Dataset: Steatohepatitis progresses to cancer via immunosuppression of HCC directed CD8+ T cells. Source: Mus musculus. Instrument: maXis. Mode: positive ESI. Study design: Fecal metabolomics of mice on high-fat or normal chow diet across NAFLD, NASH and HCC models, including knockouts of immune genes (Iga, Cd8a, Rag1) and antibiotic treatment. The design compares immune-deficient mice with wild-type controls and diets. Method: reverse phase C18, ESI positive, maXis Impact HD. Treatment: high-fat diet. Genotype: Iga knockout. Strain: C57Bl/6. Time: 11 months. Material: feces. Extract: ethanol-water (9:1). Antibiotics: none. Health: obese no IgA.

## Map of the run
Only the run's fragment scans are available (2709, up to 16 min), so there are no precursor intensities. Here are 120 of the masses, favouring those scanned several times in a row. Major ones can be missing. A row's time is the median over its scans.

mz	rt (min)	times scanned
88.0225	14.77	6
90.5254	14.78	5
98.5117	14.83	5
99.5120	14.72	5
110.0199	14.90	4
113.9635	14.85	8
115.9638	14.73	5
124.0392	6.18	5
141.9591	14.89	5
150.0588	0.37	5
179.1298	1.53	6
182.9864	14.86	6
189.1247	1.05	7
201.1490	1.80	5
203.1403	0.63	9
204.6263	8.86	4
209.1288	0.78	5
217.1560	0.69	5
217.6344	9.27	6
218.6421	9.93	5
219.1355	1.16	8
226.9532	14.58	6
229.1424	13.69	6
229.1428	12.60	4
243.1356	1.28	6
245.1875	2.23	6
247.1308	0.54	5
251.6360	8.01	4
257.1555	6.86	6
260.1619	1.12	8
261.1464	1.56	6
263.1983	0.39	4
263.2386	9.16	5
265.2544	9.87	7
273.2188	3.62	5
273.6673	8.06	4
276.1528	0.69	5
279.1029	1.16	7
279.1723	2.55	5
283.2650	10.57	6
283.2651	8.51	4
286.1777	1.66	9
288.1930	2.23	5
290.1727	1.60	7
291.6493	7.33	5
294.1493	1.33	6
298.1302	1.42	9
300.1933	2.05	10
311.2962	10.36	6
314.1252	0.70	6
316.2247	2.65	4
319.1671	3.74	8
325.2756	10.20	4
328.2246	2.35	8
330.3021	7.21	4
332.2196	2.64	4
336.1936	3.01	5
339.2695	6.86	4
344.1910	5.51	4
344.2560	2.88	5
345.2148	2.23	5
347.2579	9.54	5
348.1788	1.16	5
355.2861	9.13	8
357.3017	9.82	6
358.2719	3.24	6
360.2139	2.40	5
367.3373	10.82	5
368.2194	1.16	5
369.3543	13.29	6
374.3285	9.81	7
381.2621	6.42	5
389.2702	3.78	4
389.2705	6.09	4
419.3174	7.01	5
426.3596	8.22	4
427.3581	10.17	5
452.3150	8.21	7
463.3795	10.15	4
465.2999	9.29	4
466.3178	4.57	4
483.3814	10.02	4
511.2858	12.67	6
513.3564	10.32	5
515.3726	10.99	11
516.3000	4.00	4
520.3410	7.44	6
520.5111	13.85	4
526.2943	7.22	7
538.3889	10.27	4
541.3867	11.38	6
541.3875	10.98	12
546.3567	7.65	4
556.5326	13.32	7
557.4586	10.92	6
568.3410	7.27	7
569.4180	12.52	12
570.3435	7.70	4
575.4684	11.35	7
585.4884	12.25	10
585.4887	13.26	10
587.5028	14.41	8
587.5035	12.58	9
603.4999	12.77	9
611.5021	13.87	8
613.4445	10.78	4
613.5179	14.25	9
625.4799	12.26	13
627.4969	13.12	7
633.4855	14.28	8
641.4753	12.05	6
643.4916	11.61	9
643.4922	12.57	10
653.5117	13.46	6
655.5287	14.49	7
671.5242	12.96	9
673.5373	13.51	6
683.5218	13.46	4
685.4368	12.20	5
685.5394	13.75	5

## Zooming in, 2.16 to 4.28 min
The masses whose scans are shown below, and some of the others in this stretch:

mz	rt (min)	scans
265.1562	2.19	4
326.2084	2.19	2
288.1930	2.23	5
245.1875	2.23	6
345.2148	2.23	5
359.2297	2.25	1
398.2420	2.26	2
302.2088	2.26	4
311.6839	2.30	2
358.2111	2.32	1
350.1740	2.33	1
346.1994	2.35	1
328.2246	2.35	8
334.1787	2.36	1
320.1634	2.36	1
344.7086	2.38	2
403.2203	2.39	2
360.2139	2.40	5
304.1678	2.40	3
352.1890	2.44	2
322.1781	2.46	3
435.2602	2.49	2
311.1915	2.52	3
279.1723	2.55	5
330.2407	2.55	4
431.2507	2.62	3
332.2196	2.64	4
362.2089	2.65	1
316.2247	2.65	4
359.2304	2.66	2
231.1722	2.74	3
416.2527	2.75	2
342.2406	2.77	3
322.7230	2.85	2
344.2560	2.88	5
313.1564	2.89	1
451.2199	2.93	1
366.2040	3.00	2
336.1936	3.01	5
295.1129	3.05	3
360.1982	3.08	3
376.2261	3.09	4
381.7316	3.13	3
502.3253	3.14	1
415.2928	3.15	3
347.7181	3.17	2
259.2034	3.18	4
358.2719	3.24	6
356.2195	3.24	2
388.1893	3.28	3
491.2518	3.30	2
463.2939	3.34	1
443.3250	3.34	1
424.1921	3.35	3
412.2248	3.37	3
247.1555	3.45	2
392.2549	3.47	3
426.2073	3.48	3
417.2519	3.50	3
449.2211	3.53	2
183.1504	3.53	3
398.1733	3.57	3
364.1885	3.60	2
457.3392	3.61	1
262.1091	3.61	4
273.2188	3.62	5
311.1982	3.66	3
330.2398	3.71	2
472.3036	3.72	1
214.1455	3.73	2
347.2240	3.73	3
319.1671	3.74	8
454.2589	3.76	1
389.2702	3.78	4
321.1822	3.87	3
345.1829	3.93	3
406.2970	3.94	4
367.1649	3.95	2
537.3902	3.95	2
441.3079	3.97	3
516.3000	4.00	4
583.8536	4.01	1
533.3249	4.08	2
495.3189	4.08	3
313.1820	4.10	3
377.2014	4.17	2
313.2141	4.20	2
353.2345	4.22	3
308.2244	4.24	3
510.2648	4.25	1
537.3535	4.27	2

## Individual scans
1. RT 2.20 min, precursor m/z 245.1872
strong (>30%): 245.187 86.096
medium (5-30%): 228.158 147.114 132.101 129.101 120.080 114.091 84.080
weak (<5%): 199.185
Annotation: Composition C12H25N2O3+; not identified further. Likely class: Carboxylic acids and derivatives. May be an in-source fragment.
Fragment ions: 245.187 precursor | 228.158 C12H22NO3+ (loss of NH3) | 132.101 C6H14NO2+ | 129.101 C6H13N2O+ | 120.080 C8H10N+ | 114.091 C6H12NO+ | 86.096 C5H12N+ | 84.080 C5H10N+

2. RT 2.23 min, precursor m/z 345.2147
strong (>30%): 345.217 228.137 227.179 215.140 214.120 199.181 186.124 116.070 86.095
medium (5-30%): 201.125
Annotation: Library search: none. No confident formula. Small ions: 116.070 C5H10NO2+.

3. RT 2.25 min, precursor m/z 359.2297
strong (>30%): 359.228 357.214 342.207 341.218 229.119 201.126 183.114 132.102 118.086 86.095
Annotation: [M+H]+ of C16H30N4O5; a weak lead is Gln-Val-Leu, CC(C)CC(NC(=O)C(NC(=O)C(N)CCC(N)=O)C(C)C)C(=O)O or something close to it.
Fragment ions: 359.228 precursor | 341.218 C16H29N4O4+ (loss of H2O) | 229.119 C10H17N2O4+ | 183.114 C9H15N2O2+ | 132.102 C6H14NO2+ | 118.086 C5H12NO2+ | 86.095 C5H12N+

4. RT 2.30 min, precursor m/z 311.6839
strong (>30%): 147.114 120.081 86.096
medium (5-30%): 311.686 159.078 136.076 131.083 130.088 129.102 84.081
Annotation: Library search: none. No confident formula. Small ions: 86.096 C5H12N+, 84.081 C5H10N+. Commonly read as 86.096 (leucine or isoleucine immonium), though other structures fit.

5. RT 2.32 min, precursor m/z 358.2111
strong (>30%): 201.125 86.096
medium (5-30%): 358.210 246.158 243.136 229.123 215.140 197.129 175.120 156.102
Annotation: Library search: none. No confident formula. Small ions: 86.096 C5H12N+. Commonly read as 86.096 (leucine or isoleucine immonium), though other structures fit.

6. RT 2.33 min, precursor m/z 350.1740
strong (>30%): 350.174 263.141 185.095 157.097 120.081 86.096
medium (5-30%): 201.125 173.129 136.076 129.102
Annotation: Best ion formula, uncertain: C14H28N3O5S+. A better scan would help confirm this.
Fragment ions: 201.125 C9H17N2O3+ | 173.129 C8H17N2O2+ | 157.097 C7H13N2O2+ | 136.076 C8H10NO+ | 129.102 C6H13N2O+ | 120.081 C8H10N+ | 86.096 C5H12N+

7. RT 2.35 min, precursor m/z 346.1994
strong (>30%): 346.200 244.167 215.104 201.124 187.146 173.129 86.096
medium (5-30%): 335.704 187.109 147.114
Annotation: Ion C15H28N3O6+, likely [M+H]+ of C15H27N3O6; structure open.
Fragment ions: 346.200 precursor | 215.104 C9H15N2O4+ | 201.124 C9H17N2O3+ | 187.146 C9H19N2O2+ | 187.109 C8H15N2O3+ | 173.129 C8H17N2O2+ | 147.114 C6H15N2O2+ | 86.096 C5H12N+

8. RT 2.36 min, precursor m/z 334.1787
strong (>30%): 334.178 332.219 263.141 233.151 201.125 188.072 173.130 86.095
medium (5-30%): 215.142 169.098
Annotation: Best ion formula, uncertain: C17H24N3O4+. A better scan would help confirm this.
Fragment ions: 334.178 precursor | 201.125 C9H17N2O3+ | 188.072 C11H10NO2+ | 169.098 C8H13N2O2+ | 86.095 C5H12N+
Chance of each structure for C17H23N3O4 [M+H]+: 0.08 Ala-Pro-Phe, CC(N)C(=O)N1CCCC1C(=O)NC(Cc1ccccc1)C(=O)O | 0.04 Pro-Ala-Phe, CC(NC(=O)C1CCCN1)C(=O)NC(Cc1ccccc1)C(=O)O | 0.04 Ala-Phe-Pro, CC(N)C(=O)NC(Cc1ccccc1)C(=O)N1CCCC1C(=O)O | 0.84 other

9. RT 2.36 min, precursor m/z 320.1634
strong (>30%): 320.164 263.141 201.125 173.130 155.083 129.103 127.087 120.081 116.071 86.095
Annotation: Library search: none. No confident formula. Small ions: 120.081 C8H10N+, 116.071 C5H10NO2+. Commonly read as 120.081 (phenylalanine immonium), though other structures fit.

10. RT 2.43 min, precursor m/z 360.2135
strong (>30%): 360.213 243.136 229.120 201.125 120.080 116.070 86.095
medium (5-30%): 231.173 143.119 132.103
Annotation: Ion C16H30N3O6+, likely [M+H]+ of C16H29N3O6; structure open.
Fragment ions: 360.213 precursor | 243.136 C14H17N3O+• | 231.173 C14H21N3+• | 229.120 C10H17N2O4+ | 201.125 C9H17N2O3+ | 143.119 C7H15N2O+ | 132.103 C6H14NO2+ | 120.080 C8H10N+ | 116.070 C5H10NO2+

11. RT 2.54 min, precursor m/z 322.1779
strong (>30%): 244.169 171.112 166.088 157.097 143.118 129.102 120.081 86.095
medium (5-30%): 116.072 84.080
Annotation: Ion C16H24N3O4+, likely [M+H]+ of C16H23N3O4; structure open.
Fragment ions: 171.112 C8H15N2O2+ | 157.097 C7H13N2O2+ | 143.118 C7H15N2O+ | 129.102 C6H13N2O+ | 120.081 C8H10N+ | 84.080 C5H10N+

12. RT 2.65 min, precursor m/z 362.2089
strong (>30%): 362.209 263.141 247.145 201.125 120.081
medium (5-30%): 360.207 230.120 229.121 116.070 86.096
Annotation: Ion C19H28N3O4+, likely [M+H]+ of C19H27N3O4; structure open.
Fragment ions: 263.141 C14H19N2O3+ (loss of C5H9NO) | 247.145 C14H19N2O2+ | 229.121 C13H15N3O+• | 201.125 C12H15N3+• | 120.081 C8H10N+ | 116.070 C5H10NO2+ | 86.096 C5H12N+

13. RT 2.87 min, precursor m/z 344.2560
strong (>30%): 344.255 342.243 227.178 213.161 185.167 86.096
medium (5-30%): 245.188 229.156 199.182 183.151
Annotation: Ion C17H34N3O4+, likely [M+H]+ of C17H33N3O4; structure open.
Fragment ions: 344.255 precursor | 245.188 C12H25N2O3+ (loss of C5H9NO) | 229.156 C11H21N2O3+ | 213.161 C11H21N2O2+ | 183.151 C10H19N2O+ | 86.096 C5H12N+

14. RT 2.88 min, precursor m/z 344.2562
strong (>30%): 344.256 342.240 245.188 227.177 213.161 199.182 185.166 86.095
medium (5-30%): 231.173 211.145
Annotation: Ion C17H34N3O4+, likely [M+H]+ of C17H33N3O4; structure open.
Fragment ions: 344.256 precursor | 245.188 C15H23N3+• | 213.161 C11H21N2O2+ | 211.145 C11H19N2O2+ | 185.166 C10H21N2O+ | 86.095 C5H12N+

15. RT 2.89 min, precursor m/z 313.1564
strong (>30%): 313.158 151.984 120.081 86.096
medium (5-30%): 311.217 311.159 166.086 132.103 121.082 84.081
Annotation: Ion C18H21N2O3+, likely [M+H]+ of C18H20N2O3; structure open. Likely class: Carboxylic acids and derivatives.
Fragment ions: 313.158 precursor | 166.086 C9H12NO2+ | 132.103 C6H14NO2+ | 120.081 C8H10N+ | 86.096 C5H12N+ | 84.081 C5H10N+
Chance of each structure for C18H20N2O3 [M+H]+: 0.36 Phe-Phe, NC(Cc1ccccc1)C(=O)NC(Cc1ccccc1)C(=O)O | 0.03 Cc1ccc(NC(=O)NC(Cc2ccccc2)C(=O)O)cc1C | 0.61 other

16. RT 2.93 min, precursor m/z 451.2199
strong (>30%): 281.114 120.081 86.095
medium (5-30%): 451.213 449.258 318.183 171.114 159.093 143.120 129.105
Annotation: Best ion formula, uncertain: C21H31N4O7+. A better scan would help confirm this.
Fragment ions: 281.114 C13H17N2O5+ | 171.114 C8H15N2O2+ | 120.081 C8H10N+ | 86.095 C5H12N+

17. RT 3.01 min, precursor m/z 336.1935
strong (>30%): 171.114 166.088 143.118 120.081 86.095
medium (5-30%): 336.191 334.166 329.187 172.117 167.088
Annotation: Ion C17H26N3O4+, likely [M+H]+ of C17H25N3O4; structure open.
Fragment ions: 336.191 precursor | 171.114 C8H15N2O2+ | 143.118 C7H15N2O+ | 120.081 C8H10N+ | 86.095 C5H12N+
Chance of each structure for C17H25N3O4 [M+H]+: 0.20 Gly-Leu-Phe, CC(C)CC(NC(=O)CN)C(=O)NC(Cc1ccccc1)C(=O)O | 0.05 Leu-Gly-Phe, CC(C)CC(N)C(=O)NCC(=O)NC(Cc1ccccc1)C(=O)O | 0.04 Val-Ala-Phe, CC(NC(=O)C(N)C(C)C)C(=O)NC(Cc1ccccc1)C(=O)O | 0.71 other

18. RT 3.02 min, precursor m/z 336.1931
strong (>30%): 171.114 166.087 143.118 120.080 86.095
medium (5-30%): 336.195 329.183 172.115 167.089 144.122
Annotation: Ion C17H26N3O4+, likely [M+H]+ of C17H25N3O4; structure open.
Fragment ions: 336.195 precursor | 171.114 C8H15N2O2+ | 166.087 C9H12NO2+ | 143.118 C7H15N2O+ | 120.080 C8H10N+
Chance of each structure for C17H25N3O4 [M+H]+: 0.30 Gly-Leu-Phe, CC(C)CC(NC(=O)CN)C(=O)NC(Cc1ccccc1)C(=O)O | 0.07 Gly-Ile-Phe, CCC(C)C(NC(=O)CN)C(=O)NC(Cc1ccccc1)C(=O)O | 0.63 other

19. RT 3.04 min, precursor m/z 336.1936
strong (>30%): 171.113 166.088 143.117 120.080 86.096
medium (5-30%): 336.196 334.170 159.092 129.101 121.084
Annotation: Ion C17H26N3O4+, likely [M+H]+ of C17H25N3O4; structure open.
Fragment ions: 336.196 precursor | 171.113 C8H15N2O2+ | 159.092 C10H11N2+ | 143.117 C7H15N2O+ | 120.080 C8H10N+ | 86.096 C5H12N+
Chance of each structure for C17H25N3O4 [M+H]+: 0.30 Gly-Leu-Phe, CC(C)CC(NC(=O)CN)C(=O)NC(Cc1ccccc1)C(=O)O | 0.07 Gly-Ile-Phe, CCC(C)C(NC(=O)CN)C(=O)NC(Cc1ccccc1)C(=O)O | 0.63 other

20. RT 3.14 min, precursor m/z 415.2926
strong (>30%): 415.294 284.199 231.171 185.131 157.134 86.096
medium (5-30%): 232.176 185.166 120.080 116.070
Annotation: Ion C20H39N4O5+, likely [M+H]+ of C20H38N4O5; structure open.
Fragment ions: 415.294 precursor | 231.171 C11H23N2O3+ | 185.166 C10H21N2O+ | 157.134 C8H17N2O+ | 120.080 C8H10N+ | 116.070 C5H10NO2+ | 86.096 C5H12N+

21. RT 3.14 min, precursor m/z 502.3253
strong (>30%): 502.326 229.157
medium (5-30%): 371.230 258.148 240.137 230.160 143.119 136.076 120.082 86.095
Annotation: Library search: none. No confident formula. Small ions: 143.119 C7H15N2O+, 120.082 C8H10N+.

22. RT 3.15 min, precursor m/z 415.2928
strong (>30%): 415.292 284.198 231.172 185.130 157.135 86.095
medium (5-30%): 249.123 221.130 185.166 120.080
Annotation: Ion C20H39N4O5+, likely [M+H]+ of C20H38N4O5; structure open.
Fragment ions: 415.292 precursor | 284.198 C14H26N3O3+ | 231.172 C11H23N2O3+ | 221.130 C12H17N2O2+ | 185.166 C10H21N2O+ | 185.130 C9H17N2O2+ | 157.135 C8H17N2O+ | 120.080 C8H10N+

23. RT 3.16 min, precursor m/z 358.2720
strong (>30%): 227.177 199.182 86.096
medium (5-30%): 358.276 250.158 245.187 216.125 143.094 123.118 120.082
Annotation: Ion C18H36N3O4+, likely [M+H]+ of C18H35N3O4; structure open.
Fragment ions: 250.158 C15H22O3+• | 245.187 C12H25N2O3+ | 227.177 C12H23N2O2+ | 120.082 C8H10N+ | 86.096 C5H12N+
Chance of each structure for C18H35N3O4 [M+H]+: 0.14 Leu-leu-leu, CC(C)CC(N)C(=O)NC(CC(C)C)C(=O)NC(CC(C)C)C(=O)O | 0.04 Ile-Ile-Ile, CCC(C)C(N)C(=O)NC(C(=O)NC(C(=O)O)C(C)CC)C(C)CC | 0.03 Ile-Leu-Leu, CCC(C)C(N)C(=O)NC(CC(C)C)C(=O)NC(CC(C)C)C(=O)O | 0.03 Leu-Ile-Leu, CCC(C)C(NC(=O)C(N)CC(C)C)C(=O)NC(CC(C)C)C(=O)O | 0.76 other

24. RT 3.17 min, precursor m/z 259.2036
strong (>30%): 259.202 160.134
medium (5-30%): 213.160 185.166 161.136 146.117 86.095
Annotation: Ion C13H27N2O3+, likely [M+H]+ of C13H26N2O3; structure open.
Fragment ions: 259.202 precursor | 213.160 C11H21N2O2+ (loss of C2H6O) | 185.166 C10H21N2O+ (loss of C3H6O2) | 160.134 C8H18NO2+ (loss of C5H9NO) | 146.117 C7H16NO2+

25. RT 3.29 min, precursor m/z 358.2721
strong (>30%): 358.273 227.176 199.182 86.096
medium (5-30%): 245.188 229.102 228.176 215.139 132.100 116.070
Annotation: Ion C18H36N3O4+, likely [M+H]+ of C18H35N3O4; structure open.
Fragment ions: 358.273 precursor | 227.176 C12H23N2O2+ | 215.139 C10H19N2O3+ | 199.182 C11H23N2O+ | 116.070 C5H10NO2+ | 86.096 C5H12N+

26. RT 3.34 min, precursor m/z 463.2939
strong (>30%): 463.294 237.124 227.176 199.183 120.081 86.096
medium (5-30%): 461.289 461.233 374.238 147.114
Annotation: Ion C24H39N4O5+, likely [M+H]+ of C24H38N4O5; structure open. Likely class: Polypeptides.
Fragment ions: 463.294 precursor | 237.124 C12H17N2O3+ | 227.176 C12H23N2O2+ | 147.114 C6H15N2O2+ | 120.081 C8H10N+ | 86.096 C5H12N+

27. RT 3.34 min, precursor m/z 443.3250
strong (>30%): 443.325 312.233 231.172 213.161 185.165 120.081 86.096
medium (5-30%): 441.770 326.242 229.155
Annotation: Ion C22H43N4O5+, likely [M+H]+ of C22H42N4O5; structure open.
Fragment ions: 443.325 precursor | 326.242 C17H32N3O3+ | 312.233 C21H30NO+ | 231.172 C11H23N2O3+ | 229.155 C11H21N2O3+ | 213.161 C11H21N2O2+ | 185.165 C10H21N2O+ | 120.081 C8H10N+ | 86.096 C5H12N+

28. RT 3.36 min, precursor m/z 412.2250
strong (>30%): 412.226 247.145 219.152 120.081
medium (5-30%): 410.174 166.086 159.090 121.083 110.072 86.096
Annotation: Ion C23H30N3O4+, likely [M+H]+ of C23H29N3O4; structure open.
Fragment ions: 412.226 precursor | 247.145 C14H19N2O2+ | 166.086 C9H12NO2+ | 120.081 C8H10N+ | 110.072 C5H8N3+ | 86.096 C5H12N+
Chance of each structure for C23H29N3O4 [M+H]+: 0.15 Phe-Val-Phe, CC(C)C(NC(=O)C(N)Cc1ccccc1)C(=O)NC(Cc1ccccc1)C(=O)O | 0.08 Phe-Phe-Val, CC(C)C(NC(=O)C(Cc1ccccc1)NC(=O)C(N)Cc1ccccc1)C(=O)O | 0.03 Val-Phe-Phe, CC(C)C(N)C(=O)NC(Cc1ccccc1)C(=O)NC(Cc1ccccc1)C(=O)O | 0.74 other

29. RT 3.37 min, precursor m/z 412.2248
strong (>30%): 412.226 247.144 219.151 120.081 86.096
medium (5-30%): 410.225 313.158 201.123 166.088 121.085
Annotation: Ion C23H30N3O4+, likely [M+H]+ of C23H29N3O4; structure open.
Fragment ions: 412.226 precursor | 313.158 C21H19N3+• | 247.144 C14H19N2O2+ | 201.123 C9H17N2O3+ | 120.081 C8H10N+ | 86.096 C5H12N+
Chance of each structure for C23H29N3O4 [M+H]+: 0.15 Phe-Val-Phe, CC(C)C(NC(=O)C(N)Cc1ccccc1)C(=O)NC(Cc1ccccc1)C(=O)O | 0.08 Phe-Phe-Val, CC(C)C(NC(=O)C(Cc1ccccc1)NC(=O)C(N)Cc1ccccc1)C(=O)O | 0.03 Val-Phe-Phe, CC(C)C(N)C(=O)NC(Cc1ccccc1)C(=O)NC(Cc1ccccc1)C(=O)O | 0.74 other

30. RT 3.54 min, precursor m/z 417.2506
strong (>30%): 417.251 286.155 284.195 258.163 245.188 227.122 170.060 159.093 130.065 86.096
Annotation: Ion C22H33N4O4+, likely [M+H]+ of C22H32N4O4; structure open.
Fragment ions: 417.251 precursor | 286.155 C16H20N3O2+ | 284.195 C14H26N3O3+ | 258.163 C17H22O2+• | 245.188 C12H25N2O3+ | 170.060 C11H8NO+ | 159.093 C10H11N2+ | 130.065 C9H8N+ | 86.096 C5H12N+

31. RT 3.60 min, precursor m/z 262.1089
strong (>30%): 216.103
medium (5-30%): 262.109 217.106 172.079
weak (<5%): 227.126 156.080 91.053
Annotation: Ion C14H16NO4+, likely [M+H]+ of C14H15NO4; structure open.
Fragment ions: 262.109 precursor | 216.103 C13H14NO2+ (loss of CH2O2)

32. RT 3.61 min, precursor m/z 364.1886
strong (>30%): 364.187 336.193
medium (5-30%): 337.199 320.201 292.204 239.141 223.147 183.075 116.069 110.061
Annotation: Composition C18H26N3O5+; not identified further.
Fragment ions: 364.187 precursor | 336.193 C17H26N3O4+ (loss of CO) | 239.141 C15H17N3+• | 223.147 C17H19+ | 110.061 C6H8NO+

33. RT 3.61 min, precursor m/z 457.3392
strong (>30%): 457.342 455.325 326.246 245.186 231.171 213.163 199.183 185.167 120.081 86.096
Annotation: Ion C23H45N4O5+, likely [M+H]+ of C23H44N4O5; structure open.
Fragment ions: 457.342 precursor | 245.186 C12H25N2O3+ | 231.171 C11H23N2O3+ | 213.163 C16H21+ | 120.081 C8H10N+ | 86.096 C5H12N+

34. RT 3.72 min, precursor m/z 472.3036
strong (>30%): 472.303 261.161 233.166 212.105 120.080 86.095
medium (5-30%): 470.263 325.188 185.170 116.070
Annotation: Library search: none. No confident formula. Small ions: 116.070 C5H10NO2+, 86.095 C5H12N+. Commonly read as 86.095 (leucine or isoleucine immonium), though other structures fit.

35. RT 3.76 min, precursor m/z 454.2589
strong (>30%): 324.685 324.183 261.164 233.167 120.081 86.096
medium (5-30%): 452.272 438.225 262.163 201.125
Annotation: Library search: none. No confident formula. Small ions: 120.081 C8H10N+, 86.096 C5H12N+. Commonly read as 120.081 (phenylalanine immonium), 86.096 (leucine or isoleucine immonium), though other structures fit.

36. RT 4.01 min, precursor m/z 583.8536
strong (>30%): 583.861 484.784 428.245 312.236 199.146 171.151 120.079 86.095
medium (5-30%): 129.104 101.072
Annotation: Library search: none. No confident formula. Small ions: 101.072 C4H9N2O+.

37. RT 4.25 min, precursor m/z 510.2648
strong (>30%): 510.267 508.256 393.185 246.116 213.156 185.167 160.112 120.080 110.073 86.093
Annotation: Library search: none. No confident formula. Small ions: 160.112 C11H14N+.

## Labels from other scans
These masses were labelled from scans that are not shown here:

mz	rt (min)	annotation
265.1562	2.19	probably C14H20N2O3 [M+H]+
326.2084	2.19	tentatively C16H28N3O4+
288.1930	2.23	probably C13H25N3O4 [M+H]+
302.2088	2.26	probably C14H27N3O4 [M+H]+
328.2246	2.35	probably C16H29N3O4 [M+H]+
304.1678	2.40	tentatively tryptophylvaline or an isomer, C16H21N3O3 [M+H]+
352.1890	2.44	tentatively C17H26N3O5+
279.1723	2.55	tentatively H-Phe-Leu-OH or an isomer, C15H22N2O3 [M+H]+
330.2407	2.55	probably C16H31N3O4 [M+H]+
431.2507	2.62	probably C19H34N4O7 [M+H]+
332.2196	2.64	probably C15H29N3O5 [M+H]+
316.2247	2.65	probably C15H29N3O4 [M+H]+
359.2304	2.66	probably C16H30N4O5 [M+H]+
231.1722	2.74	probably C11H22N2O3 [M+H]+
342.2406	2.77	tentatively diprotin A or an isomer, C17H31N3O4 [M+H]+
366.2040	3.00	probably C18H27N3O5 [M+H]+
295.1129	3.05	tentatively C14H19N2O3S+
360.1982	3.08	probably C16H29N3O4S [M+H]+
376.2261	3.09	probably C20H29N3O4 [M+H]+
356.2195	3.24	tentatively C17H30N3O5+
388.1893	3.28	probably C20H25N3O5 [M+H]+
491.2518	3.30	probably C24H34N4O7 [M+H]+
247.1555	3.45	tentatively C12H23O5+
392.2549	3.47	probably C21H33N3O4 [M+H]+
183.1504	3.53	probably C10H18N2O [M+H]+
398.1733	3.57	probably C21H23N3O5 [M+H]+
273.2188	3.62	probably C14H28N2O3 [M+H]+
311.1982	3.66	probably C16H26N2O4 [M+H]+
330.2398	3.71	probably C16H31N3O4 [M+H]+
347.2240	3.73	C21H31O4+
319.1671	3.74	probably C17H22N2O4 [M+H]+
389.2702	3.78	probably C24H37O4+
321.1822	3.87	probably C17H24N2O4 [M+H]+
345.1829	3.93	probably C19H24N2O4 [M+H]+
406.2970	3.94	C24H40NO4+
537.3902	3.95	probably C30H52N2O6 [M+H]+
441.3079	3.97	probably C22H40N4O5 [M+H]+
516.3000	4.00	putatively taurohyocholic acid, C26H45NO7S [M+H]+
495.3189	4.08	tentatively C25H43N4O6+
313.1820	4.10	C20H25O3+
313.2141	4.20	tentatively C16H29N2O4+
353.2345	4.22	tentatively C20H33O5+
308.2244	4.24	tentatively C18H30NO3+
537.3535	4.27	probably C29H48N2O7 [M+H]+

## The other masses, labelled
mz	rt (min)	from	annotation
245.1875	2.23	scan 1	C12H25N2O3+
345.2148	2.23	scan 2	unassigned
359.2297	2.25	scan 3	tentatively Gln-Val-Leu or an isomer, C16H30N4O5 [M+H]+
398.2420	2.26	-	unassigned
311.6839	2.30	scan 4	unassigned
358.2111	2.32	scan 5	unassigned
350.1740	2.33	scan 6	tentatively C14H28N3O5S+
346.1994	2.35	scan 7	probably C15H27N3O6 [M+H]+
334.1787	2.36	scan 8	tentatively C17H24N3O4+
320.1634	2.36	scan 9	unassigned
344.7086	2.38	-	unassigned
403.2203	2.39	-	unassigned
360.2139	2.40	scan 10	probably C16H29N3O6 [M+H]+
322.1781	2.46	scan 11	probably C16H23N3O4 [M+H]+
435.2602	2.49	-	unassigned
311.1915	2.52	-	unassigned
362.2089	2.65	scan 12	probably C19H27N3O4 [M+H]+
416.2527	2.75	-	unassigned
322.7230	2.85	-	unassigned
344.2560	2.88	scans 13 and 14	probably C17H33N3O4 [M+H]+
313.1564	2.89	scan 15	probably C18H20N2O3 [M+H]+
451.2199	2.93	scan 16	tentatively C21H31N4O7+
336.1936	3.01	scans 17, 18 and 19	probably C17H25N3O4 [M+H]+
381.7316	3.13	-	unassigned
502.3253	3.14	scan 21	unassigned
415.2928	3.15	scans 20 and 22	probably C20H38N4O5 [M+H]+
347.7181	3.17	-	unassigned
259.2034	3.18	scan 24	probably C13H26N2O3 [M+H]+
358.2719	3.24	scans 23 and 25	probably C18H35N3O4 [M+H]+
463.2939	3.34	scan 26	probably C24H38N4O5 [M+H]+
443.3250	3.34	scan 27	probably C22H42N4O5 [M+H]+
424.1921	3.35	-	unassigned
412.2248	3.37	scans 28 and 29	probably C23H29N3O4 [M+H]+
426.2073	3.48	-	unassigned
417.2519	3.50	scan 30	probably C22H32N4O4 [M+H]+
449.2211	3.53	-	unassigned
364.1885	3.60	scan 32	C18H26N3O5+
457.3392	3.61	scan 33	probably C23H44N4O5 [M+H]+
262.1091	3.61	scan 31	probably C14H15NO4 [M+H]+
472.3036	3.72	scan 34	unassigned
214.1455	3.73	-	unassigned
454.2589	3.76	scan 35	unassigned
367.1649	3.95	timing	probably [M+Na]+ of the molecule that gives 345.1829 (C19H24N2O4)
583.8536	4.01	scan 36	unassigned
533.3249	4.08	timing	probably [M+NH4]+ of the molecule that gives 516.3000 (putatively taurohyocholic acid)
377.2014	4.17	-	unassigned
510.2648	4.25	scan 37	unassigned

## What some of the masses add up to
- At 3.93 min, 2 masses probably come from one molecule, C19H24N2O4: 345.1829 [M+H]+ and 367.1649 [M+Na]+.
- At 4.00 min, 2 masses probably come from one molecule, putatively taurohyocholic acid (C26H45NO7S): 516.3000 [M+H]+ and 533.3249 [M+NH4]+.